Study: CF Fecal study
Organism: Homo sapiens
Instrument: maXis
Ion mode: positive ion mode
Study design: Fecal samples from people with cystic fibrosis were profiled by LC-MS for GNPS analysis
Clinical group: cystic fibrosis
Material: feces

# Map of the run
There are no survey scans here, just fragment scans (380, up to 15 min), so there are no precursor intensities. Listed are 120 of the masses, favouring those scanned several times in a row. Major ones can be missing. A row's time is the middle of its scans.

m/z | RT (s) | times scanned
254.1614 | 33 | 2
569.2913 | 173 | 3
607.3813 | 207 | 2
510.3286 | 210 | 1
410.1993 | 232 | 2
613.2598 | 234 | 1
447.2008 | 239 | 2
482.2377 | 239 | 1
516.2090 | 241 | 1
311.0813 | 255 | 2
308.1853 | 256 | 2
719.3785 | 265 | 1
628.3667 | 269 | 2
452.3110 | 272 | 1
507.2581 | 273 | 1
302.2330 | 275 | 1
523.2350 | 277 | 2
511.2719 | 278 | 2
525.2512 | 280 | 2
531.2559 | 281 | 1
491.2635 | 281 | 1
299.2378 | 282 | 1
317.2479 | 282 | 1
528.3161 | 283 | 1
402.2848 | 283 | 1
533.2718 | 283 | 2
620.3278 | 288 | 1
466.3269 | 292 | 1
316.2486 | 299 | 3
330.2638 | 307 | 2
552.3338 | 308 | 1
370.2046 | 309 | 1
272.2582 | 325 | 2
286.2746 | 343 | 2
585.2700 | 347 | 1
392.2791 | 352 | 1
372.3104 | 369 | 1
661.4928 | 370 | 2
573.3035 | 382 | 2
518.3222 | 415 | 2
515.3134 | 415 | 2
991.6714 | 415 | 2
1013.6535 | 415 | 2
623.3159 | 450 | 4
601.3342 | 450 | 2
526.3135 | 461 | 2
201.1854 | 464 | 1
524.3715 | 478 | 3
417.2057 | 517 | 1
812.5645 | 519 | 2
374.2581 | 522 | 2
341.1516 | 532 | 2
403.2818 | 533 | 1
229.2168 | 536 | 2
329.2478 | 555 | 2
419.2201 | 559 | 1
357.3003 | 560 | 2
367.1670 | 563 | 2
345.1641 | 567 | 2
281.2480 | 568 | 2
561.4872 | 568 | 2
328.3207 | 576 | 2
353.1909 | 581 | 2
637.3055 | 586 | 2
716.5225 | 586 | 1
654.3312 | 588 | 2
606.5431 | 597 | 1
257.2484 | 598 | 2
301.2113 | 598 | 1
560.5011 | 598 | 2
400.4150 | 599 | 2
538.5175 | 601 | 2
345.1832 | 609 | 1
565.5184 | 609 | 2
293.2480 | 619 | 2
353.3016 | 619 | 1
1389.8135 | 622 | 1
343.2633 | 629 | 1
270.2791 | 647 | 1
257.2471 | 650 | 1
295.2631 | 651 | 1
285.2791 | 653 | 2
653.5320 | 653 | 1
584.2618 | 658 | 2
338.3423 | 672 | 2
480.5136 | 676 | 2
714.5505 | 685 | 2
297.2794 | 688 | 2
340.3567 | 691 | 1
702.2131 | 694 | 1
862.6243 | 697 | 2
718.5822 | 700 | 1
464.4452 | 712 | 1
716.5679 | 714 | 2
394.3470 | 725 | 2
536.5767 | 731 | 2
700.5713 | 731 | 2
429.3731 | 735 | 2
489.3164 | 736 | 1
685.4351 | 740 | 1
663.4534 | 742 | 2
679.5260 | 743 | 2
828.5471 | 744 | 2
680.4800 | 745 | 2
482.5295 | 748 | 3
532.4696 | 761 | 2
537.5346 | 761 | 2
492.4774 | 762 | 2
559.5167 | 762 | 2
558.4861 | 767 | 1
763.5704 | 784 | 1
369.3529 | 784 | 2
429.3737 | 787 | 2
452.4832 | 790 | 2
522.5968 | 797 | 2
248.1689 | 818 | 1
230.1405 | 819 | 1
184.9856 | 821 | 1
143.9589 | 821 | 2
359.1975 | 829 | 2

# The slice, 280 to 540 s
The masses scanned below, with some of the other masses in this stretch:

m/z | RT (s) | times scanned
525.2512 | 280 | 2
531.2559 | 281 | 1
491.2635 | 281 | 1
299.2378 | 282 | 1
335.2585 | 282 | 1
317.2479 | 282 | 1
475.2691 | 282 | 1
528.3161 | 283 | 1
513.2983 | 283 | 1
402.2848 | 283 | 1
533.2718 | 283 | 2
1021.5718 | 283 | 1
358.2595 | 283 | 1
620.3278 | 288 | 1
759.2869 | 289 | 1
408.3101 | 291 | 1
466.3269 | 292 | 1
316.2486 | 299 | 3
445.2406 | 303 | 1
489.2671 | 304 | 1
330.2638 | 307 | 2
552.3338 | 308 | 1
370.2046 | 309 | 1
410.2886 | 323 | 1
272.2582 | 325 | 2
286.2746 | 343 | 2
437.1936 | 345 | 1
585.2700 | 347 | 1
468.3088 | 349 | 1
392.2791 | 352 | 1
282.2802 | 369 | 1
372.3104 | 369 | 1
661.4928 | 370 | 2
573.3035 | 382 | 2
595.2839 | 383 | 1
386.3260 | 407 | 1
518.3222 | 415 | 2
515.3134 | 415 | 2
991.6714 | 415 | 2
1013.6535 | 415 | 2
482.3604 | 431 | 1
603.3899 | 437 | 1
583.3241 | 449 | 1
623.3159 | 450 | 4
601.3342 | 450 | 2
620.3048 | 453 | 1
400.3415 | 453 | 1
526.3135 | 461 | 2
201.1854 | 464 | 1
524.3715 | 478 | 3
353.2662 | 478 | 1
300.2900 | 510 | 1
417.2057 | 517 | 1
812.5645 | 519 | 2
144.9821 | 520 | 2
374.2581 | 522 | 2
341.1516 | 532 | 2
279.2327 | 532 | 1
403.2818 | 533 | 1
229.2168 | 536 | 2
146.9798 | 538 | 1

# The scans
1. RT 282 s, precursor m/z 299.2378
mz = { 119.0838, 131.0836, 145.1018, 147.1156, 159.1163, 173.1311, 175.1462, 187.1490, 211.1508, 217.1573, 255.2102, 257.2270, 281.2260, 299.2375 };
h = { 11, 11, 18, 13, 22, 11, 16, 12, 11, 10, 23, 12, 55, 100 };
Ion formula C21H31O+; adduct and structure open. (p = 1.00).
Fragment ions: 145.1018 C11H13+; 159.1163 C12H15+; 187.1490 C14H19+; 217.1573 C15H21O+ (C6H10 lost); 255.2102 C19H27+ (C2H4O lost); 257.2270 C19H29+ (C2H2O lost); 281.2260 C21H29+ (H2O lost); 299.2375 precursor

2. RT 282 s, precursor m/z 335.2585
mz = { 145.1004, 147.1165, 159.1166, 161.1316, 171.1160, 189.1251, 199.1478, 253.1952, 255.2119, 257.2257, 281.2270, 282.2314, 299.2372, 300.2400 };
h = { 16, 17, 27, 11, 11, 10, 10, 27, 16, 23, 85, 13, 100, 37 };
Ion formula C21H35O3+; adduct and structure open. (p = 1.00).
Fragment ions: 145.1004 C11H13+; 147.1165 C11H15+; 159.1166 C12H15+; 161.1316 C12H17+; 171.1160 C13H15+; 253.1952 C19H25+; 255.2119 C19H27+; 257.2257 C19H29+ (C2H6O3 lost); 281.2270 C21H29+ (3 H2O lost); 299.2372 C21H31O+ (2 H2O lost)

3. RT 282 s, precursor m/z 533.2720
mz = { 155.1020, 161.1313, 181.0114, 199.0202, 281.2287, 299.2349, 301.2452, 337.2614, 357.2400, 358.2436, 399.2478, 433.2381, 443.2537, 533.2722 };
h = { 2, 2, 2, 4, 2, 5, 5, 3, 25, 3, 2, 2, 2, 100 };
Likely formula C27H42O9 ([M+Na]+, ion C27H42NaO9+). (p = 0.99).
Structure candidates for C27H42O9 [M+Na]+, most likely first: 17alpha-hydroxypregnanolone glucuronide, CC(=O)C1(O)CCC2C3CCC4CC(OC5OC(C(=O)O)C(O)C(O)C5O)CCC4(C)C3CCC21C 0.10; CC12CCC(O)CC1CCC1C2CCC2(C)C(C(=O)COC3OC(C(=O)O)C(O)C(O)C3O)CCC12 0.04; CC12CCC(OC3OC(C(=O)O)C(O)C(O)C3O)CC1CCC1C2CCC2(C)C(C(=O)CO)CCC12 0.04; not listed 0.82
Fragment ions: 181.0114 C6H6NaO5+; 199.0202 C6H8NaO6+; 281.2287 C21H29+; 357.2400 C21H34NaO3+; 533.2722 precursor

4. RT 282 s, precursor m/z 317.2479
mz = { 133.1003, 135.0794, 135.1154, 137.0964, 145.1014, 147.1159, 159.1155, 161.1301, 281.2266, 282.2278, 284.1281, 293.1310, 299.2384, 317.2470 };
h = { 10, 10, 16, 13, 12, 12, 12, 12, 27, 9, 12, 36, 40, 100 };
Ion formula C21H33O2+; adduct and structure open.

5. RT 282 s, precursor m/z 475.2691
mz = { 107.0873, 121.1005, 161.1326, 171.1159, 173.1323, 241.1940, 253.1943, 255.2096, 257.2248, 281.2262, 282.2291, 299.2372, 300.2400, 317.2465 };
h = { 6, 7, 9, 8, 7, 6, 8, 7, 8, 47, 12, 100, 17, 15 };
Neutral losses: C6H8O6 to 299.2372. Fragments with one fitting formula: 173.1323 C13H17+, 161.1326 C12H17+. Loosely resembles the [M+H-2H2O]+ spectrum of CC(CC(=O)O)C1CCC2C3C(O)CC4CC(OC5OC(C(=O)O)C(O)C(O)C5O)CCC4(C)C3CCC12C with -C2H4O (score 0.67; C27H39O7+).

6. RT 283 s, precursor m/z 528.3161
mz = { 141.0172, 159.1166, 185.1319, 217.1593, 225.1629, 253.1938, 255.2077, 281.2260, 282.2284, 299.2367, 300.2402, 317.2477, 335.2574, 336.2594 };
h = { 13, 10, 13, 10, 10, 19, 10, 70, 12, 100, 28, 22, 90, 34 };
Elutes with scan 3, and the two masses fit one molecule, C27H42O9, as [M+Na]+ there and [M+NH4]+ here. That would make the ion C27H46NO9+.
Fragment ions: 141.0172 C6H5O4+; 159.1166 C12H15+; 185.1319 C14H17+; 217.1593 C15H21O+; 225.1629 C17H21+; 253.1938 C19H25+; 281.2260 C21H29+; 299.2367 C21H31O+; 317.2477 C21H33O2+; 335.2574 C21H35O3+

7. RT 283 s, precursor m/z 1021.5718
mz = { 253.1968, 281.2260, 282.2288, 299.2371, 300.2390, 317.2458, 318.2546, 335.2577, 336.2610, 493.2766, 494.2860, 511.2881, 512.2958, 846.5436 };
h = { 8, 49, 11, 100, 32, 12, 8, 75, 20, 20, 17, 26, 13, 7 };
Elutes with scan 3, and the two masses fit one molecule, C27H42O9, as [M+Na]+ there and [2M+H]+ here. That would make the ion C54H85O18+.
Fragment ions: 253.1968 C19H25+; 281.2260 C21H29+; 299.2371 C21H31O+; 317.2458 C21H33O2+; 335.2577 C21H35O3+; 494.2860 C27H42O8+•

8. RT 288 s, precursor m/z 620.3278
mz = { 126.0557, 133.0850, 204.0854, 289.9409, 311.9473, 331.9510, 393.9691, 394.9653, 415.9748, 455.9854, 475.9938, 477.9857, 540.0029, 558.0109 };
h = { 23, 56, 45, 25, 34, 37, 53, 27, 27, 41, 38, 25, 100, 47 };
Best ion formula, uncertain: C29H50NO13+. Much of the strong signal is not assigned to this ion.

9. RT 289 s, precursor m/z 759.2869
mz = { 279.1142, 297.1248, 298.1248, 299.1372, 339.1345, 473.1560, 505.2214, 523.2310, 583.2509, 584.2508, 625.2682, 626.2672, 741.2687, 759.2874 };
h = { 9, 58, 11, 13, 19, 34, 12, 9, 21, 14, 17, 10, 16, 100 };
Best ion formula, uncertain: C39H43N4O12+. (p = 0.78).
Fragment ions: 279.1142 C17H15N2O2+; 297.1248 C17H17N2O3+; 339.1345 C19H19N2O4+; 473.1560 C23H25N2O9+; 759.2874 precursor

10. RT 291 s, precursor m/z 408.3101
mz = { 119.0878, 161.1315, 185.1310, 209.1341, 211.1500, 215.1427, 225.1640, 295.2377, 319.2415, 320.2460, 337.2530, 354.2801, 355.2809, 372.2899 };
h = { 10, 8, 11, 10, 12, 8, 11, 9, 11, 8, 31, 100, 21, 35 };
Likely formula C24H41NO4 ([M+H]+, ion C24H42NO4+). (p = 0.93). Class: Steroids and steroid derivatives.
Structure candidates for C24H41NO4 [M+H]+, most likely first: CC(CCC(N)=O)C1CCC2C3C(O)CC4CC(O)CCC4(C)C3CC(O)C12C 0.49; CC(CCC(=O)O)C1CCC2C3C(O)CC4CC(N)CCC4(C)C3CC(O)C12C 0.06; CC(CCC(N)=O)C1CCC2C3C(O)C(O)C4CC(O)CCC4(C)C3CCC12C (in silico) 0.03; not listed 0.42
Fragment ions: 161.1315 C12H17+; 209.1341 C16H17+; 215.1427 C15H19O+; 319.2415 C24H31+; 337.2530 C24H33O+; 354.2801 C24H36NO+ (3 H2O lost); 372.2899 C24H38NO2+ (2 H2O lost)

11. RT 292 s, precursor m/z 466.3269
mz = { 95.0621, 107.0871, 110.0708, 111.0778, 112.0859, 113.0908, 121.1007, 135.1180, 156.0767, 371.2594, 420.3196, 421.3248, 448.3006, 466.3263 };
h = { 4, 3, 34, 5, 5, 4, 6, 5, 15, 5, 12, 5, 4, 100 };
Likely formula C25H43N3O5 ([M+H]+, ion C25H44N3O5+). (p = 0.91). Class: Carboxylic acids and derivatives.
Structure candidates for C25H43N3O5 [M+H]+, most likely first: O=C(O)CCCCCCCCCCCCCCCCCC(=O)NC(Cc1cnc[nH]1)C(=O)O (in silico) 0.20; not listed 0.80
Fragment ions: 110.0708 C5H8N3+; 112.0859 C5H10N3+; 121.1007 C9H13+; 135.1180 C10H15+; 156.0767 C6H10N3O2+; 371.2594 C24H35O3+; 420.3196 C24H42N3O3+ (CH2O2 lost); 466.3263 precursor

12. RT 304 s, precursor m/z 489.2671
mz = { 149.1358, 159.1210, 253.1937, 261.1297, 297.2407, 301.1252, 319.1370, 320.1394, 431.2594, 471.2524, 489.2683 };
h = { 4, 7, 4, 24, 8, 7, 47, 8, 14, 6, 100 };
Likely formula C22H42O10 ([M+Na]+, ion C22H42NaO10+). (p = 0.75).
Fragment ions: 261.1297 C10H22NaO6+; 301.1252 C12H22NaO7+; 431.2594 C20H40NaO8+ (C2H2O2 lost); 489.2683 precursor

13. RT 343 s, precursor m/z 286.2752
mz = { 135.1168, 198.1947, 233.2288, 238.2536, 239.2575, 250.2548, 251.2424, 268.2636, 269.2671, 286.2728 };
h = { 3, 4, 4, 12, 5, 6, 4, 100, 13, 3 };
[M+H]+ of C17H35NO2; a weak lead is 1-aminoheptadec-3-ene-1,2-diol, CCCCCCCCCCCCCC=CC(O)C(N)O or something close to it. (p = 0.51).
Fragment ions: 238.2536 C16H32N+ (CH4O2 lost); 250.2548 C17H32N+ (2 H2O lost); 268.2636 C17H34NO+ (H2O lost); 286.2728 precursor

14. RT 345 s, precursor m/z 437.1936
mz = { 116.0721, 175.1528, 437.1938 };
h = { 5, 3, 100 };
Best ion formula, uncertain: C24H30NaO6+. A better scan would help confirm this.

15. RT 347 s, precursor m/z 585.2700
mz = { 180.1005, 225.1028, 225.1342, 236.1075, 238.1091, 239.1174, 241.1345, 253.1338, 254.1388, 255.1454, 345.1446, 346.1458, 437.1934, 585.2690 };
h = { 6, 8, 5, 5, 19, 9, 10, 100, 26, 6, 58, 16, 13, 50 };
Likely formula C33H36N4O6 ([M+H]+, ion C33H37N4O6+). (p = 0.89).
Structure candidates for C33H36N4O6 [M+H]+, most likely first: C=CC1=C(C)C(=Cc2[nH]c(Cc3[nH]c(C=C4NC(=O)C(C)=C4CCC(=O)O)c(CCC(=O)O)c3C)c(C)c2C=C)NC1=O 0.14; C=CC1=C(C)C(=O)NC1=Cc1[nH]c(Cc2[nH]c(C=C3NC(=O)C(C)=C3CCC(=O)O)c(CCC(=O)O)c2C)c(C=C)c1C 0.07; C=C=c1c(C)c(O)[nH]c1=Cc1[nH]c(Cc2[nH]c(C=c3[nH]c(O)c(C)c3=CCC(=O)O)c(CCC(=O)O)c2C)c(C)c1C=C 0.04; not listed 0.75
Fragment ions: 225.1028 C14H13N2O+; 236.1075 C16H14NO+; 238.1091 C12H16NO4+; 239.1174 C15H15N2O+; 241.1345 C15H17N2O+; 253.1338 C16H17N2O+; 255.1454 C11H19N4O3+; 345.1446 C18H21N2O5+; 437.1934 C26H29O6+

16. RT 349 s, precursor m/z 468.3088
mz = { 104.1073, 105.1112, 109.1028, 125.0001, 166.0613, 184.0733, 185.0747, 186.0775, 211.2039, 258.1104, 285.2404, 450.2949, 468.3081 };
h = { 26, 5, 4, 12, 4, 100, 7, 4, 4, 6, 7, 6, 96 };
lysophosphatidylcholine; LPC 14:0; C22H46NO7P; [M+H]+.
Fragment ions: 104.1073 C5H14NO+; 125.0001 C2H6O4P+; 184.0733 C5H15NO4P+; 258.1104 C8H21NO6P+; 450.2949 C22H45NO6P+ (H2O lost); 468.3081 precursor

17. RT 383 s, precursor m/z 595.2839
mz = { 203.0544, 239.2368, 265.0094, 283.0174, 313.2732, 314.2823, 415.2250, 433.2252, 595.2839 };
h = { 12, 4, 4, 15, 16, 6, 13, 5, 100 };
Probably LPI 16:0, C25H49O12P, as [M+Na]+. (p = 0.81).
Fragment ions: 203.0544 C8H11O6+; 239.2368 C16H31O+; 313.2732 C19H37O3+; 415.2250 C19H37NaO6P+; 595.2839 precursor

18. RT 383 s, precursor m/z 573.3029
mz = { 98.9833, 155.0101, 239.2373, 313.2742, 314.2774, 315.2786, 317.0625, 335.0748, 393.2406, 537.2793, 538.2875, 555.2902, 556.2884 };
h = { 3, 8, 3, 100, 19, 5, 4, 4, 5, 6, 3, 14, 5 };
Appears at about the same time as scan 17, and the two masses fit one molecule, C25H49O12P, as [M+Na]+ there and [M+H]+ here. Probably LPI 16:0, C25H49O12P, as [M+H]+. (p = 0.88).
Fragment ions: 155.0101 C3H8O5P+; 313.2742 C19H37O3+; 317.0625 C9H18O10P+; 393.2406 C19H38O6P+; 537.2793 C25H46O10P+ (2 H2O lost); 555.2902 C25H48O11P+ (H2O lost)

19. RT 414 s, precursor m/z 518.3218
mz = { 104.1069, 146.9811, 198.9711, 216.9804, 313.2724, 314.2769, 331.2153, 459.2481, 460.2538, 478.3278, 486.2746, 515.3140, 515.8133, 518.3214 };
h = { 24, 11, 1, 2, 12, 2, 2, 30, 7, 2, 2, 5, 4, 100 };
Tentative: LPC 16:0 (C24H50NO7P, [M+Na]+). The spectrum gives chain length, not branching or attachment site.
Fragment ions: 104.1069 C5H14NO+; 146.9811 C2H5NaO4P+; 313.2724 C19H37O3+; 459.2481 C21H41NaO7P+ (C3H9N lost); 518.3214 precursor

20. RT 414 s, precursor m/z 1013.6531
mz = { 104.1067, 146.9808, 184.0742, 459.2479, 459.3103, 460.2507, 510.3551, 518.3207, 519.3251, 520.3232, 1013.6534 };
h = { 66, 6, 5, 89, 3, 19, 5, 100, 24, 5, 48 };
Comes out with scan 19, and together they fit one molecule, C24H50NO7P, as [M+Na]+ there and [2M+Na]+ here. So this ion is probably C48H100N2NaO14P2+.
Fragment ions: 104.1067 C5H14NO+; 1013.6534 precursor

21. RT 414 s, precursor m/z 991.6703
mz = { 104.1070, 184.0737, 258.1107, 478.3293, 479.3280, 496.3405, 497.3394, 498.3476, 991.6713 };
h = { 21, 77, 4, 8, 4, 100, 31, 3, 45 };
Comes out with scan 19, and the two masses fit one molecule, C24H50NO7P, as [M+Na]+ there and [2M+H]+ here. The ion is then C48H101N2O14P2+.
Fragment ions: 104.1070 C5H14NO+; 184.0737 C5H15NO4P+; 991.6713 precursor

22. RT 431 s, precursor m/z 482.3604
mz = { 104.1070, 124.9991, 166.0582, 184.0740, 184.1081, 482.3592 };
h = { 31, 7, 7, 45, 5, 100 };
Probably LPC O-16:0, C24H52NO6P, as [M+H]+. (p = 0.88).
Fragment ions: 104.1070 C5H14NO+; 124.9991 C2H6O4P+; 184.0740 C5H15NO4P+; 482.3592 precursor

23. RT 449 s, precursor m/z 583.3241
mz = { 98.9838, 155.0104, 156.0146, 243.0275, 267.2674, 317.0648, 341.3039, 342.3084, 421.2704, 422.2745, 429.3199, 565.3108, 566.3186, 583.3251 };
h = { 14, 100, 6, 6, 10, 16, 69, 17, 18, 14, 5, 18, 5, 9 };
Probably LPI 18:0, C27H53O12P, as [M+H-H2O]+. (p = 0.82).
Fragment ions: 98.9838 H4O4P+; 155.0104 C3H8O5P+; 267.2674 C18H35O+; 341.3039 C21H41O3+; 421.2704 C21H42O6P+; 429.3199 C24H45O6+; 565.3108 C27H50O10P+ (H2O lost); 583.3251 precursor

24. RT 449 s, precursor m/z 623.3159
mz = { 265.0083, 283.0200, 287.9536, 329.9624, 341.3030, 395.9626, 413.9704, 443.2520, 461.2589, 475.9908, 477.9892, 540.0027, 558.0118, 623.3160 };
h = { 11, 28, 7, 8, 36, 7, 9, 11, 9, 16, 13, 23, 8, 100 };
Tentatively the lipid LPI 18:0 (C27H53O12P, [M+Na]+).

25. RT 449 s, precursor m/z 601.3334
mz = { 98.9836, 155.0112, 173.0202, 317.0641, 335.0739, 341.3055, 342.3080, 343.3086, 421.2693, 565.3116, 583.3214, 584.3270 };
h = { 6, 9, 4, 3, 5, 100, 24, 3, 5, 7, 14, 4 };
Appears at about the same time as scan 23, and together they fit one molecule, C27H53O12P, as [M+H-H2O]+ there and [M+H]+ here. Probably LPI 18:0, C27H53O12P, as [M+H]+. (p = 0.79).
Fragment ions: 98.9836 H4O4P+; 155.0112 C3H8O5P+; 173.0202 C3H10O6P+; 335.0739 C9H20O11P+; 341.3055 C21H41O3+; 421.2693 C21H42O6P+; 565.3116 C27H50O10P+ (2 H2O lost); 583.3214 C27H52O11P+ (H2O lost)

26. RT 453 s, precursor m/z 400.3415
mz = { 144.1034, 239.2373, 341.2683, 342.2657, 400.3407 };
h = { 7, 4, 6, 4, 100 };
Ion formula C23H46NO4+; adduct and structure open. (p = 1.00). Class: Fatty Acyls.
Fragment ions: 239.2373 C16H31O+; 341.2683 C20H37O4+ (C3H9N lost); 342.2657 C19H36NO4+ (C4H10 lost); 400.3407 precursor

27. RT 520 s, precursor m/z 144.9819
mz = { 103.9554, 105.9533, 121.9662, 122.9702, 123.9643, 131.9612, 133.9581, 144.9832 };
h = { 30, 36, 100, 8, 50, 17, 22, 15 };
Likely inorganic or metal-containing ion. (p = 0.80)

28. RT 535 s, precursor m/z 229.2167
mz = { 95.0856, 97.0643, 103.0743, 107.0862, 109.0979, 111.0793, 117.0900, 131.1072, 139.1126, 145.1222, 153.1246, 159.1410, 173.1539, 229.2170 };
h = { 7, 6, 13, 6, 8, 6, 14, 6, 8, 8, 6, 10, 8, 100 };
Likely formula C14H28O2 ([M+H]+, ion C14H29O2+). (p = 0.96). Class: Fatty Acyls.
Fragment ions: 95.0856 C7H11+; 97.0643 C6H9O+; 103.0743 C5H11O2+; 107.0862 C8H11+; 111.0793 C7H11O+; 117.0900 C6H13O2+; 131.1072 C7H15O2+ (C7H14 lost); 145.1222 C8H17O2+ (C6H12 lost); 173.1539 C10H21O2+ (C4H8 lost); 229.2170 precursor

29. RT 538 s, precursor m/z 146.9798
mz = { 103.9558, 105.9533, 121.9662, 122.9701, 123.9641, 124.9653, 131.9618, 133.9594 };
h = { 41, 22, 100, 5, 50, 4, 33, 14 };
Likely inorganic or metal-containing ion. (p = 0.80)

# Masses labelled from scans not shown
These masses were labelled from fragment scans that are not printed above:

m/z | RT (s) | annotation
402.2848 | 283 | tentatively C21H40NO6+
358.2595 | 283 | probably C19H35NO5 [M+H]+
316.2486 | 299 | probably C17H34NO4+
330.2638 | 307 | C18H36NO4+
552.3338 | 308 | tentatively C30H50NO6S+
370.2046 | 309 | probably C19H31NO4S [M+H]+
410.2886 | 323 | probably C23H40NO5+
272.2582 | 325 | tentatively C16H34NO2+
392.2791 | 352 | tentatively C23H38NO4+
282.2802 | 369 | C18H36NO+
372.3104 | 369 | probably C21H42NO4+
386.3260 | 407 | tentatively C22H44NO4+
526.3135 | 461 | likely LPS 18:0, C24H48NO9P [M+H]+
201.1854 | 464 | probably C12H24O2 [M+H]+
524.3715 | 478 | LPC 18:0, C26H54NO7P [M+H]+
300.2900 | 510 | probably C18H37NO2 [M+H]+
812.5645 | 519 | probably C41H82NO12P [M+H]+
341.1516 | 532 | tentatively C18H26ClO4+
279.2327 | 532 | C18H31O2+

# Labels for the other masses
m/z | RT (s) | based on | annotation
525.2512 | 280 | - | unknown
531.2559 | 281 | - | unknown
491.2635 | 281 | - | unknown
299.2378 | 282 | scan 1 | C21H31O+
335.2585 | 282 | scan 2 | C21H35O3+
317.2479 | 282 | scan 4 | probably C21H33O2+
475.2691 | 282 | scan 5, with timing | probably [M+H-2H2O]+ of the molecule that gives 528.3161 (C27H42O9)
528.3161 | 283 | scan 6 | probably C27H42O9 [M+NH4]+
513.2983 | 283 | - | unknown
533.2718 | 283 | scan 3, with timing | probably [M+Na]+ of the molecule that gives 528.3161 (C27H42O9)
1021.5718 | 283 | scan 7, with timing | probably [2M+H]+ of the molecule that gives 528.3161 (C27H42O9)
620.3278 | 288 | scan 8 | tentatively C29H50NO13+ (the spectrum may be mixed)
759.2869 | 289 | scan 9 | tentatively C39H43N4O12+
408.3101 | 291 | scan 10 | probably C24H41NO4 [M+H]+
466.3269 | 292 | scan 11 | probably C25H43N3O5 [M+H]+
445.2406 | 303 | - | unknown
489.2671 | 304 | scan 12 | probably C22H42O10 [M+Na]+
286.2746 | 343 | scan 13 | tentatively 1-aminoheptadec-3-ene-1,2-diol or an isomer, C17H35NO2 [M+H]+
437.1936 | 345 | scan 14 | tentatively C24H30NaO6+
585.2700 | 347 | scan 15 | probably C33H36N4O6 [M+H]+
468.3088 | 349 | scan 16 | LPC 14:0, C22H46NO7P [M+H]+
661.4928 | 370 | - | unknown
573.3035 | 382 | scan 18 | likely LPI 16:0, C25H49O12P [M+H]+
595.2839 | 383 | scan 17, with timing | probably [M+Na]+ of the molecule that gives 573.3035 (likely LPI 16:0)
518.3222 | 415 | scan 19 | tentatively LPC 16:0 or an isomer, C24H50NO7P [M+Na]+
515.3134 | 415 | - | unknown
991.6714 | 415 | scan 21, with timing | probably [2M+H]+ of the molecule that gives 518.3222 (tentatively LPC 16:0 or an isomer)
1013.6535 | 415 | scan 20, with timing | probably [2M+Na]+ of the molecule that gives 518.3222 (tentatively LPC 16:0 or an isomer)
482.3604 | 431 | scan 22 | likely LPC O-16:0, C24H52NO6P [M+H]+
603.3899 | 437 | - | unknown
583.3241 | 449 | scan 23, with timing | probably [M+H-H2O]+ of the molecule that gives 601.3342 (likely LPI 18:0)
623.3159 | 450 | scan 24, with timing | probably [M+Na]+ of the molecule that gives 601.3342 (likely LPI 18:0)
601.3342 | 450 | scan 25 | likely LPI 18:0, C27H53O12P [M+H]+
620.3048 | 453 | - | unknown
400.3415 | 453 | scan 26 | C23H46NO4+
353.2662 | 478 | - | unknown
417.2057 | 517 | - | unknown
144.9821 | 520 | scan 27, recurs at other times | probably an inorganic or metal-containing ion (perhaps background, or a peak's tail)
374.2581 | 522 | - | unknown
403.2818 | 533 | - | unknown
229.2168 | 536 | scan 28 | probably C14H28O2 [M+H]+
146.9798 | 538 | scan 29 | probably an inorganic or metal-containing ion

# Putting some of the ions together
- At 283 s, 4 masses probably come from one molecule, C27H42O9: 528.3161 [M+NH4]+, 533.2718 [M+Na]+, 475.2691 [M+H-2H2O]+ and 1021.5718 [2M+H]+.
- At 382 s, 2 masses probably come from one molecule, likely LPI 16:0 (C25H49O12P): 573.3035 [M+H]+ and 595.2839 [M+Na]+.
- At 415 s, 3 masses probably come from one molecule, tentatively LPC 16:0 or an isomer (C24H50NO7P): 518.3222 [M+Na]+, 991.6714 [2M+H]+ and 1013.6535 [2M+Na]+.
- At 450 s, 3 masses probably come from one molecule, likely LPI 18:0 (C27H53O12P): 601.3342 [M+H]+, 623.3159 [M+Na]+ and 583.3241 [M+H-H2O]+.